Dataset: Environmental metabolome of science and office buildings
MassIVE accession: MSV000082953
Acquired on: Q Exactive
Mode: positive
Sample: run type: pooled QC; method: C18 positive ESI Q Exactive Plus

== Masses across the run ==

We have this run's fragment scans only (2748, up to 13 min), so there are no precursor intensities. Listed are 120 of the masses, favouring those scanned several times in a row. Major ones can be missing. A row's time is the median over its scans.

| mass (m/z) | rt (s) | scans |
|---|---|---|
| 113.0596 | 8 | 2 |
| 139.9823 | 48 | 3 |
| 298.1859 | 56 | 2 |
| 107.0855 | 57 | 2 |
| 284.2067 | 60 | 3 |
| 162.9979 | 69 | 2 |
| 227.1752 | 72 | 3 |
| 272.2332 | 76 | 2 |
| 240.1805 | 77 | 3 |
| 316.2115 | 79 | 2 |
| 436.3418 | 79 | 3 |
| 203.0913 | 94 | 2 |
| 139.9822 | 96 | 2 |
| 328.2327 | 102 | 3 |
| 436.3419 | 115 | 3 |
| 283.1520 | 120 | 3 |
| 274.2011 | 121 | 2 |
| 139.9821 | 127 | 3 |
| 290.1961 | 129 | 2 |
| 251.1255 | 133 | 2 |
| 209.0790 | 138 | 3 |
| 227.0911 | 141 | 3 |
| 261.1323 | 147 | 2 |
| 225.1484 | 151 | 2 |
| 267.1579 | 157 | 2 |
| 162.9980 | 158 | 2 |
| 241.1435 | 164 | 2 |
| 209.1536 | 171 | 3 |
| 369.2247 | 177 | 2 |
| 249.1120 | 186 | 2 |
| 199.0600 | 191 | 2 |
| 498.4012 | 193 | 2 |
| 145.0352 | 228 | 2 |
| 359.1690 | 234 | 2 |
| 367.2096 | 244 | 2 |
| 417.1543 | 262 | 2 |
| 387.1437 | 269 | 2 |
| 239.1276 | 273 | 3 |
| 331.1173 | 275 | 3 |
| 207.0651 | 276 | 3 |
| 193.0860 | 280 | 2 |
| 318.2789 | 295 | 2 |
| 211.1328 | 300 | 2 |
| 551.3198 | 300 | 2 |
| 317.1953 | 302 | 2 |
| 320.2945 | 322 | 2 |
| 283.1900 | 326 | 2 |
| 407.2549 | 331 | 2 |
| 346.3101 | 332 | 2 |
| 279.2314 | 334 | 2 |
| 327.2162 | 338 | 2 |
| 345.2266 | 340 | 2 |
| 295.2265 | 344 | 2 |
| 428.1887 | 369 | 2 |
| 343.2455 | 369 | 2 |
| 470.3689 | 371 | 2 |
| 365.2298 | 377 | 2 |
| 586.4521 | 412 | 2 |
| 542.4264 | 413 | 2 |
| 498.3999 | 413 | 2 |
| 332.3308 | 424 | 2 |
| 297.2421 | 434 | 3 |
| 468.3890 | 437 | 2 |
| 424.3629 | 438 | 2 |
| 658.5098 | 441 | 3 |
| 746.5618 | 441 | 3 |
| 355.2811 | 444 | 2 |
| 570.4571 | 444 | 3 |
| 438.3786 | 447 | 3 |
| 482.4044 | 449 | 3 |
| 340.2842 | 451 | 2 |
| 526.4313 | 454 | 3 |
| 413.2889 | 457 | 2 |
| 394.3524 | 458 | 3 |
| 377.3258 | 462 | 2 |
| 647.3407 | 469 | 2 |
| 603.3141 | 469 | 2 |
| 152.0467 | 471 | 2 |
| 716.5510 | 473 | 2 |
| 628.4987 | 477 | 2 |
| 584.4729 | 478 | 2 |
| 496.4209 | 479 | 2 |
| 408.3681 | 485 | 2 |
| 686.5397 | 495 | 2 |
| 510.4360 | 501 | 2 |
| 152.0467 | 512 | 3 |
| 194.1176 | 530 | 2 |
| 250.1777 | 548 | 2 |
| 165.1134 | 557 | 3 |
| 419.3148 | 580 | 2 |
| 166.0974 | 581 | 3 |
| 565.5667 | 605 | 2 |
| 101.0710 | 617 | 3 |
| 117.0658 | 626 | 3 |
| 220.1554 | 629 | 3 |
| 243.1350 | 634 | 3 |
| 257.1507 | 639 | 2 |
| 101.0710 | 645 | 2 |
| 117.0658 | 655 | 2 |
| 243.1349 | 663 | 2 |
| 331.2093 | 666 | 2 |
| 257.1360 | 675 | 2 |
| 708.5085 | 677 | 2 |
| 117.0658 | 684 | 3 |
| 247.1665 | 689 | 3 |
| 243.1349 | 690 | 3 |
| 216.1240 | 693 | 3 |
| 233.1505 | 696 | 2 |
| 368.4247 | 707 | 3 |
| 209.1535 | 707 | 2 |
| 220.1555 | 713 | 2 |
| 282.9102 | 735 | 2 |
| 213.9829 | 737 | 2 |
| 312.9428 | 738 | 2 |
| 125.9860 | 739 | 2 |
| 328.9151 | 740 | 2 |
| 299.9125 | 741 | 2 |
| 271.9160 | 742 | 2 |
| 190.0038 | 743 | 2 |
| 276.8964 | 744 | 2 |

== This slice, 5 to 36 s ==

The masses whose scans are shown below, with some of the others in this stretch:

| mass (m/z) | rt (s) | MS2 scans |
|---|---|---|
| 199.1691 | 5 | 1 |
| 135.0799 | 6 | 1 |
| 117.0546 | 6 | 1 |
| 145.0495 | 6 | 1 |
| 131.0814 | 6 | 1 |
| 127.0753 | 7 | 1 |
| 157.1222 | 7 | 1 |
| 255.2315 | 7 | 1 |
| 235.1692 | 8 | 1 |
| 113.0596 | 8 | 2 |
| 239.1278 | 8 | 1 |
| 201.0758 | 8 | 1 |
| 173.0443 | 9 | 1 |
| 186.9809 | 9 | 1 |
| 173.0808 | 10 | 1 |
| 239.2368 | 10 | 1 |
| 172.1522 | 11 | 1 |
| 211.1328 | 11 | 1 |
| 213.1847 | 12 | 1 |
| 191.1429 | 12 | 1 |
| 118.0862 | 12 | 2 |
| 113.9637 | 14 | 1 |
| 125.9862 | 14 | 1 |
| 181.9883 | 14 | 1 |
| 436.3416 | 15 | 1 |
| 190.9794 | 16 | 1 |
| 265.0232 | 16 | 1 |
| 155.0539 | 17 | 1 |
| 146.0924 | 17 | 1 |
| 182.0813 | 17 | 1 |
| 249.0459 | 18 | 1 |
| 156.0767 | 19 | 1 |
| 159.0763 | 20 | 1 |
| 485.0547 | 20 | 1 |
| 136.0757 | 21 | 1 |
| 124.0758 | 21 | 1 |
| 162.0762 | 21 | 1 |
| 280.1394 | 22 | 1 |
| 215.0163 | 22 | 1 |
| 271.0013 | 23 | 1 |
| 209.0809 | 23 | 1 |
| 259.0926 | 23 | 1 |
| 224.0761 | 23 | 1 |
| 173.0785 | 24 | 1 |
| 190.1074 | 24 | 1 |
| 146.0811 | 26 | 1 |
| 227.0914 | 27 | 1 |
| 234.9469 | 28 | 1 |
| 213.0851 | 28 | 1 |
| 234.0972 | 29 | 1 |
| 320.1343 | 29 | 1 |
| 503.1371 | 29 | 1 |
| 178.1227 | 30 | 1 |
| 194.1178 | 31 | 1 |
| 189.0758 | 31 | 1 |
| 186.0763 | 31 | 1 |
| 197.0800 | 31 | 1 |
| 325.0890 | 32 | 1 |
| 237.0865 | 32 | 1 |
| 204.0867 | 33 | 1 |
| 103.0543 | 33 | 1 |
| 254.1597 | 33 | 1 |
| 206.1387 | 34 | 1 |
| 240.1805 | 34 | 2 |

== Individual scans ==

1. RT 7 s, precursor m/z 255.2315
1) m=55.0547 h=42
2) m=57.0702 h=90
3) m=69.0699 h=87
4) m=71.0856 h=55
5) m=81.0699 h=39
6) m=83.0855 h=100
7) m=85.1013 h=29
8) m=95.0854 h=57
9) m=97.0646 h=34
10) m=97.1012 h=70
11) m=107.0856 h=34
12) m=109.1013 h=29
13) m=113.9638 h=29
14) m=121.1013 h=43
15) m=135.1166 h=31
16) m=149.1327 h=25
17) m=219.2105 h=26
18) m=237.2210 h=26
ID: The ion is C16H31O2+. Likely class: Fatty Acyls.
Assigned peaks:
- 237.2210 = C16H29O+ (H2O lost)
- 219.2105 = C16H27+ (2 H2O lost)
- 135.1166 = C10H15+
- 121.1013 = C9H13+
- 109.1013 = C8H13+ (C8H18O2 lost)
- 107.0856 = C8H11+
- 97.1012 = C7H13+ (C9H18O2 lost)
- 97.0646 = C6H9O+ (C10H22O lost)
- 95.0854 = C7H11+ (C9H20O2 lost)
- 85.1013 = C6H13+ (C10H18O2 lost)
- 83.0855 = C6H11+ (C10H20O2 lost)
- 81.0699 = C6H9+ (C10H22O2 lost)
- 71.0856 = C5H11+ (C11H20O2 lost)
- 69.0699 = C5H9+ (C11H22O2 lost)
- 57.0702 = C4H9+ (C12H22O2 lost)
- 55.0547 = C4H7+

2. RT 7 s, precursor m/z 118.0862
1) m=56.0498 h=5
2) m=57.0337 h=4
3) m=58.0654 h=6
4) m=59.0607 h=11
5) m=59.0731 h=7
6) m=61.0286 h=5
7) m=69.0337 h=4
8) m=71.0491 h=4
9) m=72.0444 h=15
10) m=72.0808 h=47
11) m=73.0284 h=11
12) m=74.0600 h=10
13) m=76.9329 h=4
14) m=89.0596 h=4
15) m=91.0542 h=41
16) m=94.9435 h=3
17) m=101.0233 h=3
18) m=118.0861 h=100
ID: The ion is C5H12NO2+.
Assigned peaks:
- 118.0861 = C5H12NO2+ (precursor)
- 89.0596 = C4H9O2+ (CH3N lost)
- 74.0600 = C3H8NO+ (C2H4O lost)
- 73.0284 = C3H5O2+ (C2H7N lost)
- 72.0808 = C4H10N+ (CH2O2 lost)
- 72.0444 = C3H6NO+ (C2H6O lost)
- 71.0491 = C4H7O+ (CH5NO lost)
- 69.0337 = C4H5O+
- 61.0286 = C2H5O2+ (C3H7N lost)
- 58.0654 = C3H8N+ (C2H4O2 lost)
- 57.0337 = C3H5O+ (C2H7NO lost)
- 56.0498 = C3H6N+ (C2H6O2 lost)

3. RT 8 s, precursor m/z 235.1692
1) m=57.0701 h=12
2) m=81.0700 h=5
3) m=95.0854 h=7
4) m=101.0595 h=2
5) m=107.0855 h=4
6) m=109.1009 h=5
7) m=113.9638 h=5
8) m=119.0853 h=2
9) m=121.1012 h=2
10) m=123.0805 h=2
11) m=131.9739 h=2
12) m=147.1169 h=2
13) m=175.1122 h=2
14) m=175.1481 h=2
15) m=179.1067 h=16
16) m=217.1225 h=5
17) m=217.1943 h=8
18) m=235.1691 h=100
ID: Likely formula C15H22O2 ([M+H]+, ion C15H23O2+).
Assigned peaks:
- 235.1691 = C15H23O2+ (precursor)
- 179.1067 = C11H15O2+ (C4H8 lost)
- 175.1481 = C13H19+ (C2H4O2 lost)
- 175.1122 = C12H15O+ (C3H8O lost)
- 147.1169 = C11H15+ (C4H8O2 lost)
- 123.0805 = C8H11O+ (C7H12O lost)
- 121.1012 = C9H13+ (C6H10O2 lost)
- 119.0853 = C9H11+ (C6H12O2 lost)
- 109.1009 = C8H13+ (C7H10O2 lost)
- 107.0855 = C8H11+ (C7H12O2 lost)
- 101.0595 = C5H9O2+ (C10H14 lost)
- 95.0854 = C7H11+ (C8H12O2 lost)
- 81.0700 = C6H9+ (C9H14O2 lost)
- 57.0701 = C4H9+ (C11H14O2 lost)
Possible structures for C15H22O2 [M+H]+ (probability):
- 10% 3,5-Ditert-butyl-4-hydroxybenzaldehyde, CC(C)(C)c1cc(C=O)cc(C(C)(C)C)c1O
- 10% 3,5-Di-tert-butylsalicylaldehyde, CC(C)(C)c1cc(C=O)c(O)c(C(C)(C)C)c1
- 4% 3,5-Di-tert-butylbenzoic acid, CC(C)(C)c1cc(C(=O)O)cc(C(C)(C)C)c1
- 76% other

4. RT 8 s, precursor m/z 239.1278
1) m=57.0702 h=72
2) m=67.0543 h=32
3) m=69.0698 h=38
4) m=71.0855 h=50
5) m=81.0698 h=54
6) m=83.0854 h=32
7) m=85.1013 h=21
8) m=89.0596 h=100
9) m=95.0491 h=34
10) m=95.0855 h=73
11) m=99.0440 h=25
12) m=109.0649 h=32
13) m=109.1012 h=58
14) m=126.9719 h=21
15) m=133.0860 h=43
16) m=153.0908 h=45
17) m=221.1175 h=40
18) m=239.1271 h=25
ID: Likely formula C13H18O4 ([M+H]+, ion C13H19O4+).
Assigned peaks:
- 239.1271 = C13H19O4+ (precursor)
- 221.1175 = C13H17O3+ (H2O lost)
- 153.0908 = C9H13O2+ (C4H6O2 lost)
- 133.0860 = C6H13O3+ (C7H6O lost)
- 109.1012 = C8H13+ (C5H6O4 lost)
- 109.0649 = C7H9O+ (C6H10O3 lost)
- 99.0440 = C5H7O2+ (C8H12O2 lost)
- 95.0855 = C7H11+ (C6H8O4 lost)
- 95.0491 = C6H7O+ (C7H12O3 lost)
- 89.0596 = C4H9O2+ (C9H10O2 lost)
- 85.1013 = C6H13+ (C7H6O4 lost)
- 83.0854 = C6H11+ (C7H8O4 lost)
- 81.0698 = C6H9+ (C7H10O4 lost)
- 71.0855 = C5H11+ (C8H8O4 lost)
- 69.0698 = C5H9+ (C8H10O4 lost)
- 67.0543 = C5H7+ (C8H12O4 lost)
- 57.0702 = C4H9+ (C9H10O4 lost)

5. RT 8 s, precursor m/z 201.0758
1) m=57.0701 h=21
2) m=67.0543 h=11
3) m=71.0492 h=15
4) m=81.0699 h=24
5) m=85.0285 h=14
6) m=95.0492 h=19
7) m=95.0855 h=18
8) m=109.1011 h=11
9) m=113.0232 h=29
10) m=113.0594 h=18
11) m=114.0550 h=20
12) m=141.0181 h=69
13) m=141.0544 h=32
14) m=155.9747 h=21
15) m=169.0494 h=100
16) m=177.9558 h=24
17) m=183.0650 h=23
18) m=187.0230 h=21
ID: The ion is C9H13O5+.
Assigned peaks:
- 183.0650 = C9H11O4+ (H2O lost)
- 169.0494 = C8H9O4+ (CH4O lost)
- 141.0544 = C7H9O3+ (C2H4O2 lost)
- 141.0181 = C6H5O4+ (C3H8O lost)
- 113.0594 = C6H9O2+ (C3H4O3 lost)
- 113.0232 = C5H5O3+ (C4H8O2 lost)
- 95.0855 = C7H11+ (C2H2O5 lost)
- 95.0492 = C6H7O+ (C3H6O4 lost)
- 85.0285 = C4H5O2+ (C5H8O3 lost)
- 81.0699 = C6H9+ (C3H4O5 lost)
- 71.0492 = C4H7O+ (C5H6O4 lost)
- 67.0543 = C5H7+ (C4H6O5 lost)
- 57.0701 = C4H9+ (C5H4O5 lost)

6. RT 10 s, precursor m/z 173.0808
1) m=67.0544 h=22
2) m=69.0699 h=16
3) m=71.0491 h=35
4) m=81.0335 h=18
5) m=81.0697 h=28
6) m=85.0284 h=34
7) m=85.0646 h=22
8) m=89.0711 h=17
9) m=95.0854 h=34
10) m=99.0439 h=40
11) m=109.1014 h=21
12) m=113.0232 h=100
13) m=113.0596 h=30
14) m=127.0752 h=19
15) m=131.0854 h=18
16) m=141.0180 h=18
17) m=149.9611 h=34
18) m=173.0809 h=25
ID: The ion is C8H13O4+.
Assigned peaks:
- 173.0809 = C8H13O4+ (precursor)
- 127.0752 = C7H11O2+ (CH2O2 lost)
- 113.0596 = C6H9O2+ (C2H4O2 lost)
- 113.0232 = C5H5O3+ (C3H8O lost)
- 99.0439 = C5H7O2+ (C3H6O2 lost)
- 95.0854 = C7H11+ (CH2O4 lost)
- 85.0646 = C5H9O+ (C3H4O3 lost)
- 85.0284 = C4H5O2+ (C4H8O2 lost)
- 81.0697 = C6H9+ (C2H4O4 lost)
- 81.0335 = C5H5O+ (C3H8O3 lost)
- 71.0491 = C4H7O+ (C4H6O3 lost)
- 69.0699 = C5H9+ (C3H4O4 lost)
- 67.0544 = C5H7+ (C3H6O4 lost)

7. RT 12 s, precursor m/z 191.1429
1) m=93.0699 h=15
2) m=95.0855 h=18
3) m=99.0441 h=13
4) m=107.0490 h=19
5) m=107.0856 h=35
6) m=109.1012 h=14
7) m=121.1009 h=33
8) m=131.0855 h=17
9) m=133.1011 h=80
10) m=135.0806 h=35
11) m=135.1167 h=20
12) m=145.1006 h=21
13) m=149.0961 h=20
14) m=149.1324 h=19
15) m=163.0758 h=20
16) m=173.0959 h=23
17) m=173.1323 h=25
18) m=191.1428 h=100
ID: The ion is C13H19O+.
Assigned peaks:
- 191.1428 = C13H19O+ (precursor)
- 173.1323 = C13H17+ (H2O lost)
- 149.1324 = C11H17+ (C2H2O lost)
- 149.0961 = C10H13O+ (C3H6 lost)
- 145.1006 = C11H13+ (C2H6O lost)
- 135.1167 = C10H15+ (C3H4O lost)
- 135.0806 = C9H11O+ (C4H8 lost)
- 133.1011 = C10H13+ (C3H6O lost)
- 131.0855 = C10H11+ (C3H8O lost)
- 121.1009 = C9H13+ (C4H6O lost)
- 109.1012 = C8H13+ (C5H6O lost)
- 107.0856 = C8H11+ (C5H8O lost)
- 107.0490 = C7H7O+ (C6H12 lost)
- 95.0855 = C7H11+ (C6H8O lost)
- 93.0699 = C7H9+ (C6H10O lost)

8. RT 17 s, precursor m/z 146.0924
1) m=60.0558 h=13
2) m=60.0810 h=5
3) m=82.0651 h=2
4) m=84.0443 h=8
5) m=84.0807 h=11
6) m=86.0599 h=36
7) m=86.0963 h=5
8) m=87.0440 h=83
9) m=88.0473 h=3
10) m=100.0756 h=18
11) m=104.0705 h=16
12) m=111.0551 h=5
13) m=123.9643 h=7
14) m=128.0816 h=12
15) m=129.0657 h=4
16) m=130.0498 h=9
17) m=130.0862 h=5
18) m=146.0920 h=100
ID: C5H11N3O2, [M+H]+: 4-guanidinobutanoic acid or an isomer (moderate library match). NC(N)=NCCCC(=O)O. Compound class: Organic acids and derivatives > Carboxylic acids and derivatives.
Assigned peaks:
- 146.0920 = C5H12N3O2+ (precursor)
- 129.0657 = C5H9N2O2+ (NH3 lost)
- 128.0816 = C5H10N3O+ (H2O lost)
- 111.0551 = C5H7N2O+ (H2O + NH3 lost)
- 104.0705 = C4H10NO2+ (CH2N2 lost)
- 87.0440 = C4H7O2+ (CH5N3 lost)
- 86.0599 = C4H8NO+ (CH4N2O lost)
- 60.0810 = C3H10N+ (C2H2N2O2 lost)

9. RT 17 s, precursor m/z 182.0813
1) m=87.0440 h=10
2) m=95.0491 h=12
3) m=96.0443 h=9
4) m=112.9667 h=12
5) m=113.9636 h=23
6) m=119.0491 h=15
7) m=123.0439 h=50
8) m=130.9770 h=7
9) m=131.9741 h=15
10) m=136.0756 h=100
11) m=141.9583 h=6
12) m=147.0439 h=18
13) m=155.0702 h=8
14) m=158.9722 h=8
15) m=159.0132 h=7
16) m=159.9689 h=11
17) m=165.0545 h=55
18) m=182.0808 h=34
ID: C9H11NO3, [M+H]+: Tyrosine or an isomer (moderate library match). NC(Cc1ccc(O)cc1)C(=O)O. (Carboxylic acids and derivatives).
Assigned peaks:
- 182.0808 = C9H12NO3+ (precursor)
- 165.0545 = C9H9O3+ (NH3 lost)
- 147.0439 = C9H7O2+ (H2O + NH3 lost)
- 136.0756 = C8H10NO+ (CH2O2 lost)
- 123.0439 = C7H7O2+ (C2H5NO lost)
- 119.0491 = C8H7O+ (CH5NO2 lost)
- 95.0491 = C6H7O+ (C3H5NO2 lost)

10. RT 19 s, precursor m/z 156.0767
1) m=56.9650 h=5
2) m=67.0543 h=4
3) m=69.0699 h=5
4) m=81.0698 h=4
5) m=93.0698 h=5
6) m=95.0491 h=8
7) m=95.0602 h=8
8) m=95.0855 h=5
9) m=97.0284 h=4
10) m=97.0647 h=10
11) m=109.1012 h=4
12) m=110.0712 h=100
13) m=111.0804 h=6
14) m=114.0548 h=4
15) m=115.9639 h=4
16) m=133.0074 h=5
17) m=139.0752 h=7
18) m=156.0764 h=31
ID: Likely formula C6H9N3O2 ([M+H]+, ion C6H10N3O2+).
Assigned peaks:
- 156.0764 = C6H10N3O2+ (precursor)
- 114.0548 = C5H8NO2+ (CH2N2 lost)
- 110.0712 = C5H8N3+ (CH2O2 lost)
- 95.0602 = C5H7N2+ (CH3NO2 lost)
- 69.0699 = C5H9+ (CHN3O2 lost)
- 67.0543 = C5H7+ (CH3N3O2 lost)
Possible structures for C6H9N3O2 [M+H]+ (probability):
- 46% histidine, NC(Cc1c[nH]cn1)C(=O)O
- 54% other

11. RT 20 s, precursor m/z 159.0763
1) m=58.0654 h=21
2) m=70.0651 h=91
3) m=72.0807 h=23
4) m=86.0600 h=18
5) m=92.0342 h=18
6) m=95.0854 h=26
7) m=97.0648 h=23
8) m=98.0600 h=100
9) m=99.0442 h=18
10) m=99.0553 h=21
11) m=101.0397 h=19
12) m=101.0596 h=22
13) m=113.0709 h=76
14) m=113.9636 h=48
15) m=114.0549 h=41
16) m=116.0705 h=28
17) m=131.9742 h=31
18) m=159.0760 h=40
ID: Likely formula C6H10N2O3 ([M+H]+, ion C6H11N2O3+).
Assigned peaks:
- 159.0760 = C6H11N2O3+ (precursor)
- 116.0705 = C5H10NO2+ (HNCO lost)
- 114.0549 = C5H8NO2+ (CH3NO lost)
- 113.0709 = C5H9N2O+ (CH2O2 lost)
- 101.0596 = C5H9O2+ (CH2N2O lost)
- 99.0553 = C4H7N2O+ (C2H4O2 lost)
- 99.0442 = C5H7O2+ (CH4N2O lost)
- 98.0600 = C5H8NO+ (CH3NO2 lost)
- 92.0342 = C2H6NO3+ (C4H5N lost)
- 86.0600 = C4H8NO+ (C2H3NO2 lost)
- 72.0807 = C4H10N+ (C2HNO3 lost)
- 70.0651 = C4H8N+ (C2H3NO3 lost)
- 58.0654 = C3H8N+ (C3H3NO3 lost)

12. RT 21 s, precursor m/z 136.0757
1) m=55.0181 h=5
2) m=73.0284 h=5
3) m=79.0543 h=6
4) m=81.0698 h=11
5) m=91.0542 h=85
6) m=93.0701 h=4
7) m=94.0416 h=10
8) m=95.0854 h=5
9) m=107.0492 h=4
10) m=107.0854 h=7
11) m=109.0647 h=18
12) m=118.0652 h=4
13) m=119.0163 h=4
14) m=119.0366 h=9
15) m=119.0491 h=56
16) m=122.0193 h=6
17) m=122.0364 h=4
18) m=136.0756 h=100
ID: The ion is C8H10NO+. Possibly formed in the source.
Assigned peaks:
- 136.0756 = C8H10NO+ (precursor)
- 119.0491 = C8H7O+ (NH3 lost)
- 118.0652 = C8H8N+ (H2O lost)
- 109.0647 = C7H9O+ (HCN lost)
- 107.0492 = C7H7O+ (CH3N lost)
- 94.0416 = C6H6O+•
- 93.0701 = C7H9+ (HNCO lost)
- 91.0542 = C7H7+ (CH3NO lost)
- 81.0698 = C6H9+ (C2HNO lost)
- 79.0543 = C6H7+ (C2H3NO lost)
- 55.0181 = C3H3O+ (C5H7N lost)

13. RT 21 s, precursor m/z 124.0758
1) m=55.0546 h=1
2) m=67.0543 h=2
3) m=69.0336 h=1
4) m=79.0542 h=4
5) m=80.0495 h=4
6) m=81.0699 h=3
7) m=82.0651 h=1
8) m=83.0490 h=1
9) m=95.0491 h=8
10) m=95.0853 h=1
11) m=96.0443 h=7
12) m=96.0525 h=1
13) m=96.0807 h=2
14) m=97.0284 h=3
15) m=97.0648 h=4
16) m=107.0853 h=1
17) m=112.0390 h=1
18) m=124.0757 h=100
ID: The ion is C7H10NO+.
Assigned peaks:
- 124.0757 = C7H10NO+ (precursor)
- 97.0648 = C6H9O+ (HCN lost)
- 96.0807 = C6H10N+ (CO lost)
- 96.0443 = C5H6NO+ (C2H4 lost)
- 95.0491 = C6H7O+ (CH3N lost)
- 83.0490 = C5H7O+ (C2H3N lost)
- 82.0651 = C5H8N+ (C2H2O lost)
- 81.0699 = C6H9+ (HNCO lost)
- 80.0495 = C5H6N+ (C2H4O lost)
- 79.0542 = C6H7+ (CH3NO lost)
- 69.0336 = C4H5O+ (C3H5N lost)
- 67.0543 = C5H7+ (C2H3NO lost)
- 55.0546 = C4H7+ (C3H3NO lost)

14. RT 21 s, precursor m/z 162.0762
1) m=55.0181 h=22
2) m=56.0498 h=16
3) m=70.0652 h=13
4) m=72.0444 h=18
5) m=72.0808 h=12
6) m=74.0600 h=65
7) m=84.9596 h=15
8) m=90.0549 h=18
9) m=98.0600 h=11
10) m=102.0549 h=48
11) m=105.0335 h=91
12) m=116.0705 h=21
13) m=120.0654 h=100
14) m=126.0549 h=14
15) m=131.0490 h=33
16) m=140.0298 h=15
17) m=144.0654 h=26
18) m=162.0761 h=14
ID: Likely formula C6H11NO4 ([M+H]+, ion C6H12NO4+). Likely class: Carboxylic acids and derivatives.
Assigned peaks:
- 162.0761 = C6H12NO4+ (precursor)
- 144.0654 = C6H10NO3+ (H2O lost)
- 126.0549 = C6H8NO2+ (2 H2O lost)
- 120.0654 = C4H10NO3+ (C2H2O lost)
- 116.0705 = C5H10NO2+ (CH2O2 lost)
- 102.0549 = C4H8NO2+ (C2H4O2 lost)
- 98.0600 = C5H8NO+ (CH2O2 + H2O lost)
- 90.0549 = C3H8NO2+ (C3H4O2 lost)
- 74.0600 = C3H8NO+ (C3H4O3 lost)
- 72.0808 = C4H10N+ (C2H2O4 lost)
- 72.0444 = C3H6NO+ (C3H6O3 lost)
- 70.0652 = C4H8N+ (C2H4O4 lost)
- 56.0498 = C3H6N+ (C3H6O4 lost)
- 55.0181 = C3H3O+ (C3H9NO3 lost)

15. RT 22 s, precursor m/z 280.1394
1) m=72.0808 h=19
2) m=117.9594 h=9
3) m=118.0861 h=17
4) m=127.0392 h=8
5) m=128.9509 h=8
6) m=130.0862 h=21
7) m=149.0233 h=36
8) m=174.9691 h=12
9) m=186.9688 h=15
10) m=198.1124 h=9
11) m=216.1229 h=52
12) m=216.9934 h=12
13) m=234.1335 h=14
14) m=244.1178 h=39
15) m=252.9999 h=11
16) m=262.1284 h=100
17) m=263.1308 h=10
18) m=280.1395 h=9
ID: Likely formula C11H21NO7 ([M+H]+, ion C11H22NO7+). Likely class: Carboxylic acids and derivatives.
Assigned peaks:
- 280.1395 = C11H22NO7+ (precursor)
- 262.1284 = C11H20NO6+ (H2O lost)
- 244.1178 = C11H18NO5+ (2 H2O lost)
- 234.1335 = C10H20NO5+ (CH2O2 lost)
- 216.1229 = C10H18NO4+ (CH2O2 + H2O lost)
- 198.1124 = C10H16NO3+
- 149.0233 = C8H5O3+
- 130.0862 = C6H12NO2+ (C5H10O5 lost)
- 127.0392 = C6H7O3+
- 118.0861 = C5H12NO2+ (C6H10O5 lost)
- 72.0808 = C4H10N+

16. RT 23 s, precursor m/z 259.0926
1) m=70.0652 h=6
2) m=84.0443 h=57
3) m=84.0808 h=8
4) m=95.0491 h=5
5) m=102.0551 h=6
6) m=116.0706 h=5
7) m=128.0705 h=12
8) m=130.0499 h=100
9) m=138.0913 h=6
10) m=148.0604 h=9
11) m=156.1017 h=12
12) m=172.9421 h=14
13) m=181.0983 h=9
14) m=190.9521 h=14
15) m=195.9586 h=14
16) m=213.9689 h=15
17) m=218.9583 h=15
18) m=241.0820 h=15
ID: The ion is C10H15N2O6+.
Assigned peaks:
- 241.0820 = C10H13N2O5+ (H2O lost)
- 156.1017 = C8H14NO2+ (C2HNO4 lost)
- 148.0604 = C5H10NO4+ (C5H5NO2 lost)
- 138.0913 = C8H12NO+ (C2H3NO5 lost)
- 130.0499 = C5H8NO3+ (C5H7NO3 lost)
- 128.0705 = C6H10NO2+ (C4H5NO4 lost)
- 116.0706 = C5H10NO2+ (C5H5NO4 lost)
- 102.0551 = C4H8NO2+ (C6H7NO4 lost)
- 95.0491 = C6H7O+ (C4H8N2O5 lost)
- 84.0808 = C5H10N+ (C5H5NO6 lost)
- 84.0443 = C4H6NO+ (C6H9NO5 lost)
- 70.0652 = C4H8N+ (C6H7NO6 lost)

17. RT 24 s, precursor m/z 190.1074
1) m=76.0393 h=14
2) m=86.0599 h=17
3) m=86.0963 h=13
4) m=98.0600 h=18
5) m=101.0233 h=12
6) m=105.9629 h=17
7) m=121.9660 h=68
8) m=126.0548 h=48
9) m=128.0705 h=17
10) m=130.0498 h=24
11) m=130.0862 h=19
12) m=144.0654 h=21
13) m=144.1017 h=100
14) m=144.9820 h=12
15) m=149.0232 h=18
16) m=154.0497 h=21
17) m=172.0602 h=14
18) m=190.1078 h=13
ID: The ion is C8H16NO4+. Likely class: Carboxylic acids and derivatives.
Assigned peaks:
- 190.1078 = C8H16NO4+ (precursor)
- 144.1017 = C7H14NO2+ (CH2O2 lost)
- 144.0654 = C6H10NO3+ (C2H6O lost)
- 130.0862 = C6H12NO2+ (C2H4O2 lost)
- 130.0498 = C5H8NO3+ (C3H8O lost)
- 128.0705 = C6H10NO2+ (C2H6O2 lost)
- 126.0548 = C6H8NO2+
- 101.0233 = C4H5O3+ (C4H11NO lost)
- 98.0600 = C5H8NO+ (C3H8O3 lost)
- 86.0963 = C5H12N+ (C3H4O4 lost)
- 86.0599 = C4H8NO+ (C4H8O3 lost)
- 76.0393 = C2H6NO2+ (C6H10O2 lost)

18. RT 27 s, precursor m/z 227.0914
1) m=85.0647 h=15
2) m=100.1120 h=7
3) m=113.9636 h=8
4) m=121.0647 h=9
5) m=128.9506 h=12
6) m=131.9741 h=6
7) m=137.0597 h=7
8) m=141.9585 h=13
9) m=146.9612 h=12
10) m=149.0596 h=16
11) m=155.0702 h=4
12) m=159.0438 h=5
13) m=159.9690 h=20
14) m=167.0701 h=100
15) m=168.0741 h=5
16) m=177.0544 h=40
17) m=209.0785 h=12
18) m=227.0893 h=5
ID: Likely formula C11H14O5 ([M+H]+, ion C11H15O5+).
Assigned peaks:
- 227.0893 = C11H15O5+ (precursor)
- 177.0544 = C10H9O3+
- 167.0701 = C9H11O3+ (C2H4O2 lost)
- 159.0438 = C10H7O2+
- 155.0702 = C8H11O3+ (C3H4O2 lost)
- 149.0596 = C9H9O2+ (C2H6O3 lost)
- 137.0597 = C8H9O2+ (C3H6O3 lost)
- 121.0647 = C8H9O+ (C3H6O4 lost)
- 85.0647 = C5H9O+ (C6H6O4 lost)

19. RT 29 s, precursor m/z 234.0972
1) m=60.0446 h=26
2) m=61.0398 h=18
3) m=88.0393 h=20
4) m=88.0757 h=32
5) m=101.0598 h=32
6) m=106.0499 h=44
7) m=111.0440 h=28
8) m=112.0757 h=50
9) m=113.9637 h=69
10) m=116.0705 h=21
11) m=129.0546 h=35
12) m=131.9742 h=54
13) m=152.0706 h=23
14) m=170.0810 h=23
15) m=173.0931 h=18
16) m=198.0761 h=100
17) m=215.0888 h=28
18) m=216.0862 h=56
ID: Likely formula C9H15NO6 ([M+H]+, ion C9H16NO6+).
Assigned peaks:
- 216.0862 = C9H14NO5+ (H2O lost)
- 198.0761 = C9H12NO4+ (2 H2O lost)
- 170.0810 = C8H12NO3+ (CH2O2 + H2O lost)
- 152.0706 = C8H10NO2+
- 129.0546 = C6H9O3+ (C3H7NO3 lost)
- 116.0705 = C5H10NO2+ (C4H6O4 lost)
- 112.0757 = C6H10NO+ (C3H6O5 lost)
- 111.0440 = C6H7O2+ (C3H9NO4 lost)
- 106.0499 = C3H8NO3+ (C6H8O3 lost)
- 101.0598 = C5H9O2+ (C4H7NO4 lost)
- 88.0757 = C4H10NO+ (C5H6O5 lost)
- 88.0393 = C3H6NO2+ (C6H10O4 lost)
- 60.0446 = C2H6NO+ (C7H10O5 lost)
Possible structures for C9H15NO6 [M+H]+ (probability):
- 13% 6-[[(1S)-1-carboxy-2-hydroxyethyl]amino]-6-oxohexanoic acid, O=C(O)CCCCC(=O)NC(CO)C(=O)O (in silico)
- 87% other

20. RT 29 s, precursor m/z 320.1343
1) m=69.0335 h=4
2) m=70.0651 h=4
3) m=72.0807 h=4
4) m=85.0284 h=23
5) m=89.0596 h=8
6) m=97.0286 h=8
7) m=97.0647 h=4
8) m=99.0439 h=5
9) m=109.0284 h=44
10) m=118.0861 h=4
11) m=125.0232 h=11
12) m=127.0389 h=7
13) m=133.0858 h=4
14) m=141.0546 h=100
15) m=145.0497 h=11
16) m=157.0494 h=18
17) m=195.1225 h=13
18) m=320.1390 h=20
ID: Likely formula C13H18O8 ([M+NH4]+, ion C13H22NO8+). Likely class: Organooxygen compounds.
Assigned peaks:
- 195.1225 = C8H19O5+ (C5H3NO3 lost)
- 157.0494 = C7H9O4+ (C6H13NO4 lost)
- 145.0497 = C6H9O4+ (C7H13NO4 lost)
- 141.0546 = C7H9O3+ (C6H13NO5 lost)
- 133.0858 = C6H13O3+ (C7H9NO5 lost)
- 127.0389 = C6H7O3+ (C7H15NO5 lost)
- 125.0232 = C6H5O3+ (C7H17NO5 lost)
- 109.0284 = C6H5O2+
- 99.0439 = C5H7O2+
- 97.0286 = C5H5O2+
- 89.0596 = C4H9O2+
- 85.0284 = C4H5O2+
- 69.0335 = C4H5O+
Possible structures for C13H18O8 [M+NH4]+ (probability):
- 26% Methoxybenzenediol + O-Hex, COc1cc(O)ccc1OC1OC(CO)C(O)C(O)C1O
- 13% COc1cc(O)cc(OC2OC(CO)C(O)C(O)C2O)c1
- 12% Tachioside, COc1cc(OC2OC(CO)C(O)C(O)C2O)ccc1O
- 7% COc1ccc(O)c(OC2OC(CO)C(O)C(O)C2O)c1
- 6% COc1c(O)cccc1OC1OC(CO)C(O)C(O)C1O
- 36% other

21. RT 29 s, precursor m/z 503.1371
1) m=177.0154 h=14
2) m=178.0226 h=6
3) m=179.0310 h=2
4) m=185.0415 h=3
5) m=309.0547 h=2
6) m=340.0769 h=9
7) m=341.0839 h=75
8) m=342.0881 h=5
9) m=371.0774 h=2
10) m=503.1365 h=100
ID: Likely formula C19H28O14 ([M+Na]+, ion C19H28NaO14+). Likely class: Organooxygen compounds.
Assigned peaks:
- 503.1365 = C19H28NaO14+ (precursor)
- 341.0839 = C13H18NaO9+ (C6H10O5 lost)
- 340.0769 = C13H17NaO9+•
- 177.0154 = C7H6NaO4+
Possible structures for C19H28O14 [M+Na]+ (probability):
- 11% COc1cc(O)cc(OC2OC(CO)C(O)C(O)C2O)c1OC1OC(CO)C(O)C(O)C1O (in silico)
- 4% COc1c(OC2OC(CO)C(O)C(O)C2O)ccc(OC2OC(CO)C(O)C(O)C2O)c1O (in silico)
- 4% COc1cc(OC2OC(CO)C(O)C(O)C2O)cc(O)c1OC1OC(CO)C(O)C(O)C1O (in silico)
- 81% other

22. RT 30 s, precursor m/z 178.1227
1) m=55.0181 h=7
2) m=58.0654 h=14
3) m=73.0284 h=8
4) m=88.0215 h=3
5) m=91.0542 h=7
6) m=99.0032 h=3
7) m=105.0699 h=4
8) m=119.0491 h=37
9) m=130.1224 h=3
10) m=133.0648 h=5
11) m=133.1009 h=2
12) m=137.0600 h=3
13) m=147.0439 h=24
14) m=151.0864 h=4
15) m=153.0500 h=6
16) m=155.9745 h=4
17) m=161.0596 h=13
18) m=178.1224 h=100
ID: The ion is C11H16NO+.
Assigned peaks:
- 178.1224 = C11H16NO+ (precursor)
- 133.1009 = C10H13+ (CH3NO lost)
- 133.0648 = C9H9O+ (C2H7N lost)
- 119.0491 = C8H7O+ (C3H9N lost)
- 105.0699 = C8H9+ (C3H7NO lost)
- 91.0542 = C7H7+ (C4H9NO lost)
- 58.0654 = C3H8N+ (C8H8O lost)
- 55.0181 = C3H3O+ (C8H13N lost)
Possible structures for C11H16NO [M]+ (probability):
- 33% trimethyl(phenacyl)azanium, C[N+](C)(C)CC(=O)c1ccccc1
- 67% other

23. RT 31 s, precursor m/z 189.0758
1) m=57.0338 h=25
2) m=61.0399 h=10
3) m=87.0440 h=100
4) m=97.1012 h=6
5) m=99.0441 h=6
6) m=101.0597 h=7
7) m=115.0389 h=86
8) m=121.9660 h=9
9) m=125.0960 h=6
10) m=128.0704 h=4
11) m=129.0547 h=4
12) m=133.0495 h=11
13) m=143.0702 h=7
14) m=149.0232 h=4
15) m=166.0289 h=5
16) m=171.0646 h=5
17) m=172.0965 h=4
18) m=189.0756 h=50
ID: The ion is C8H13O5+.
Assigned peaks:
- 189.0756 = C8H13O5+ (precursor)
- 171.0646 = C8H11O4+ (H2O lost)
- 143.0702 = C7H11O3+ (CH2O2 lost)
- 133.0495 = C5H9O4+ (C3H4O lost)
- 129.0547 = C6H9O3+ (C2H4O2 lost)
- 115.0389 = C5H7O3+ (C3H6O2 lost)
- 101.0597 = C5H9O2+ (C3H4O3 lost)
- 99.0441 = C5H7O2+ (C3H6O3 lost)
- 87.0440 = C4H7O2+ (C4H6O3 lost)
- 57.0338 = C3H5O+ (C5H8O4 lost)

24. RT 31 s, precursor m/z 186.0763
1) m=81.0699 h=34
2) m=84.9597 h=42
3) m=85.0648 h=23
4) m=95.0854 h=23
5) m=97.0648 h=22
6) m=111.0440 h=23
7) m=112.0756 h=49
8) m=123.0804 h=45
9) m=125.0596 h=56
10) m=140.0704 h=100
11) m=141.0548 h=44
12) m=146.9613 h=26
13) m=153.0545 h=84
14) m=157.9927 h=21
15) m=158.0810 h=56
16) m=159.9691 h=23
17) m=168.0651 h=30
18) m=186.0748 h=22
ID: The ion is C8H12NO4+.
Assigned peaks:
- 186.0748 = C8H12NO4+ (precursor)
- 168.0651 = C8H10NO3+ (H2O lost)
- 158.0810 = C7H12NO3+ (CO lost)
- 141.0548 = C7H9O3+ (CH3NO lost)
- 140.0704 = C7H10NO2+ (CH2O2 lost)
- 125.0596 = C7H9O2+ (CH3NO2 lost)
- 112.0756 = C6H10NO+ (C2H2O3 lost)
- 111.0440 = C6H7O2+ (C2H5NO2 lost)
- 97.0648 = C6H9O+ (C2H3NO3 lost)
- 95.0854 = C7H11+ (CHNO4 lost)
- 85.0648 = C5H9O+ (C3H3NO3 lost)
- 81.0699 = C6H9+ (C2H3NO4 lost)

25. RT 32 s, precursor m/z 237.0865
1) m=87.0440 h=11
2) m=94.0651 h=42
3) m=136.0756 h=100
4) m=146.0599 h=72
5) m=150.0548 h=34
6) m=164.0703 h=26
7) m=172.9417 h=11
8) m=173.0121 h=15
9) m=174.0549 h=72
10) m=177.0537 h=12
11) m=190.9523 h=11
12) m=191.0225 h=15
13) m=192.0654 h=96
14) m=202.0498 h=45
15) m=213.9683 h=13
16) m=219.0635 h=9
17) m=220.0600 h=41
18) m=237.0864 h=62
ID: Level 3: C11H12N2O4 | [M+H]+ | Formylkynurenine or isomer | O=C(CC(N)C(=O)O)c1ccccc1NC=O. Belongs to Organic oxygen compounds > Organooxygen compounds.
Assigned peaks:
- 237.0864 = C11H13N2O4+ (precursor)
- 220.0600 = C11H10NO4+ (NH3 lost)
- 202.0498 = C11H8NO3+ (H2O + NH3 lost)
- 192.0654 = C10H10NO3+ (CH3NO lost)
- 174.0549 = C10H8NO2+ (CH5NO2 lost)
- 164.0703 = C9H10NO2+ (C2H3NO2 lost)
- 150.0548 = C8H8NO2+ (C3H5NO2 lost)
- 146.0599 = C9H8NO+ (C2H5NO3 lost)
- 136.0756 = C8H10NO+ (C3H3NO3 lost)
- 94.0651 = C6H8N+ (C5H5NO4 lost)

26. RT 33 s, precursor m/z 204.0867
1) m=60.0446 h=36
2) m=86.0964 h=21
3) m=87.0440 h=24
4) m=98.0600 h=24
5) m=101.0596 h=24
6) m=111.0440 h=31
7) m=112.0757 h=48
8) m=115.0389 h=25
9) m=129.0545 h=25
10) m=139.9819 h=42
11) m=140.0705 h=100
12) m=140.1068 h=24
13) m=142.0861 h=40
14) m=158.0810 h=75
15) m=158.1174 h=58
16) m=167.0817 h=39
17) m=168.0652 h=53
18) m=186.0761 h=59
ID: The ion is C8H14NO5+. Likely class: Carboxylic acids and derivatives.
Assigned peaks:
- 186.0761 = C8H12NO4+ (H2O lost)
- 168.0652 = C8H10NO3+ (2 H2O lost)
- 158.0810 = C7H12NO3+ (CH2O2 lost)
- 142.0861 = C7H12NO2+ (CH2O3 lost)
- 140.0705 = C7H10NO2+ (CH2O2 + H2O lost)
- 129.0545 = C6H9O3+ (C2H5NO2 lost)
- 115.0389 = C5H7O3+ (C3H7NO2 lost)
- 112.0757 = C6H10NO+ (C2H4O4 lost)
- 111.0440 = C6H7O2+ (C2H7NO3 lost)
- 101.0596 = C5H9O2+ (C3H5NO3 lost)
- 98.0600 = C5H8NO+ (C3H6O4 lost)
- 87.0440 = C4H7O2+ (C4H7NO3 lost)
- 86.0964 = C5H12N+ (C3H2O5 lost)
- 60.0446 = C2H6NO+ (C6H8O4 lost)

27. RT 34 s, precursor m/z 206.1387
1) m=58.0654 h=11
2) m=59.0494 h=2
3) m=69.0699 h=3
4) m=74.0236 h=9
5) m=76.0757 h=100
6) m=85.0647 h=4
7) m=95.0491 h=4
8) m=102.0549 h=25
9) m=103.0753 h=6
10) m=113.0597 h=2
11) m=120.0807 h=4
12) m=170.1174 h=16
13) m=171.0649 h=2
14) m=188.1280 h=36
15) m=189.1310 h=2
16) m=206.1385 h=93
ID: Level 2: Dexpanthenol | C9H19NO4 | [M+H]+ | CC(C)(CO)C(O)C(=O)NCCCO Regioisomers cannot be ruled out by MS2.
Assigned peaks:
- 206.1385 = C9H20NO4+ (precursor)
- 188.1280 = C9H18NO3+ (H2O lost)
- 170.1174 = C9H16NO2+ (2 H2O lost)
- 113.0597 = C6H9O2+
- 103.0753 = C5H11O2+ from *C(O)C(C)(C)CO
- 102.0549 = C4H8NO2+ from *C(=O)NCCCO
- 95.0491 = C6H7O+
- 85.0647 = C5H9O+ (C4H11NO3 lost)
- 76.0757 = C3H10NO+ (C6H10O3 lost)
- 74.0236 = C2H4NO2+ (C7H16O2 lost)
- 69.0699 = C5H9+ (C4H11NO4 lost)
- 59.0494 = C3H7O+ (C6H13NO3 lost)
- 58.0654 = C3H8N+ (C6H12O4 lost)

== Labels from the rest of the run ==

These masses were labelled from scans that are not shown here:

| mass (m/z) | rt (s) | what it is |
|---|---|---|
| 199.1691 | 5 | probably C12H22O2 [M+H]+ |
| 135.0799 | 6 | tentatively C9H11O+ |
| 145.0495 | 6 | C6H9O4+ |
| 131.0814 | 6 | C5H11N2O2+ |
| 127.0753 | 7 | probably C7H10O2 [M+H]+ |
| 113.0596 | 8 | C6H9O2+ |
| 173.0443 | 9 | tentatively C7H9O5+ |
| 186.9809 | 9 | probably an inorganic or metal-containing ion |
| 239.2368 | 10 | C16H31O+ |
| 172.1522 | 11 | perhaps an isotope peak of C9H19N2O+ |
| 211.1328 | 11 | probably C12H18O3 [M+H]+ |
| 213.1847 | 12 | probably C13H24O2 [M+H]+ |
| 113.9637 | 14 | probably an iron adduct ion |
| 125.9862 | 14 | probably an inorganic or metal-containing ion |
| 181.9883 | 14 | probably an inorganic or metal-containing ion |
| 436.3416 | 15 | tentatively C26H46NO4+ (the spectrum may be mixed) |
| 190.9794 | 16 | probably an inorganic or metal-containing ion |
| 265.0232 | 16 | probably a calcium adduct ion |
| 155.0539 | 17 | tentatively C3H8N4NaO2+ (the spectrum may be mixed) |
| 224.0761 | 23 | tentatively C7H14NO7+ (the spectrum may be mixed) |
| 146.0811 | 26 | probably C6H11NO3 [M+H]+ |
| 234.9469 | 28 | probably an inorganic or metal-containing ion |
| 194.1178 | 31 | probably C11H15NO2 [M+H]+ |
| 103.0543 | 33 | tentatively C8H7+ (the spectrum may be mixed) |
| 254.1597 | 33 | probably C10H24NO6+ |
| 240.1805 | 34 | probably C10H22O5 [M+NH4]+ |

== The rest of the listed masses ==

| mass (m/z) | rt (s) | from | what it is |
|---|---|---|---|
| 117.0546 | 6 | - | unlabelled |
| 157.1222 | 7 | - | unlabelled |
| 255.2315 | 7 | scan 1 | C16H31O2+ |
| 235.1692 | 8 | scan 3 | probably C15H22O2 [M+H]+ |
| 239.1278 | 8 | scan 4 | probably C13H18O4 [M+H]+ |
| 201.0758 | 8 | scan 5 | C9H13O5+ |
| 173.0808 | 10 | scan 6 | C8H13O4+ |
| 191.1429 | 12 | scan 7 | C13H19O+ |
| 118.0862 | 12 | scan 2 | C5H12NO2+ |
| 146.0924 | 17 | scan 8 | tentatively 4-guanidinobutanoic acid or an isomer, C5H11N3O2 [M+H]+ |
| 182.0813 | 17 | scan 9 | tentatively Tyrosine or an isomer, C9H11NO3 [M+H]+ |
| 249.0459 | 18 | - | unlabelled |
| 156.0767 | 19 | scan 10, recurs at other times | probably C6H9N3O2 [M+H]+ (perhaps background, or a peak's tail) |
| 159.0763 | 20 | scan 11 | probably C6H10N2O3 [M+H]+ |
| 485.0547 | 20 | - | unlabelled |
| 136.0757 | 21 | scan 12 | C8H10NO+ |
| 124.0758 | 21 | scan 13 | C7H10NO+ |
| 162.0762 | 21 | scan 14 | probably C6H11NO4 [M+H]+ |
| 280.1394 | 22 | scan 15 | probably C11H21NO7 [M+H]+ |
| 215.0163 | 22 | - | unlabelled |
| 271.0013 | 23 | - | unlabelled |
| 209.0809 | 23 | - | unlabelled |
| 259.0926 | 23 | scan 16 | C10H15N2O6+ |
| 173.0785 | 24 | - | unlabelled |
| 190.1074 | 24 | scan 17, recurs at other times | C8H16NO4+ (perhaps background, or a peak's tail) |
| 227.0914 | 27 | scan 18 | probably C11H14O5 [M+H]+ |
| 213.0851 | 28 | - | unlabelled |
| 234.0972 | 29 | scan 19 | probably C9H15NO6 [M+H]+ |
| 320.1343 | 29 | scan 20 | probably C13H18O8 [M+NH4]+ |
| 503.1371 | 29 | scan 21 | probably C19H28O14 [M+Na]+ |
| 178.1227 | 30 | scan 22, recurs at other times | C11H16NO+ (perhaps background, or a peak's tail) |
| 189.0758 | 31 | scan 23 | C8H13O5+ |
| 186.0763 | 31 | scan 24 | C8H12NO4+ |
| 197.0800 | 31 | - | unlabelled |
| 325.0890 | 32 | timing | probably [M+Na]+ of the molecule that gives 320.1343 (C13H18O8) |
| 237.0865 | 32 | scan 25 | tentatively Formylkynurenine or an isomer, C11H12N2O4 [M+H]+ |
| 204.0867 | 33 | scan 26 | C8H14NO5+ |
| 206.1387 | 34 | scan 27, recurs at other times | putatively Dexpanthenol, C9H19NO4 [M+H]+ (perhaps background, or a peak's tail) |

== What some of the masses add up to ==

- At 29 s, 2 masses probably come from one molecule, C13H18O8: 320.1343 [M+NH4]+ and 325.0890 [M+Na]+.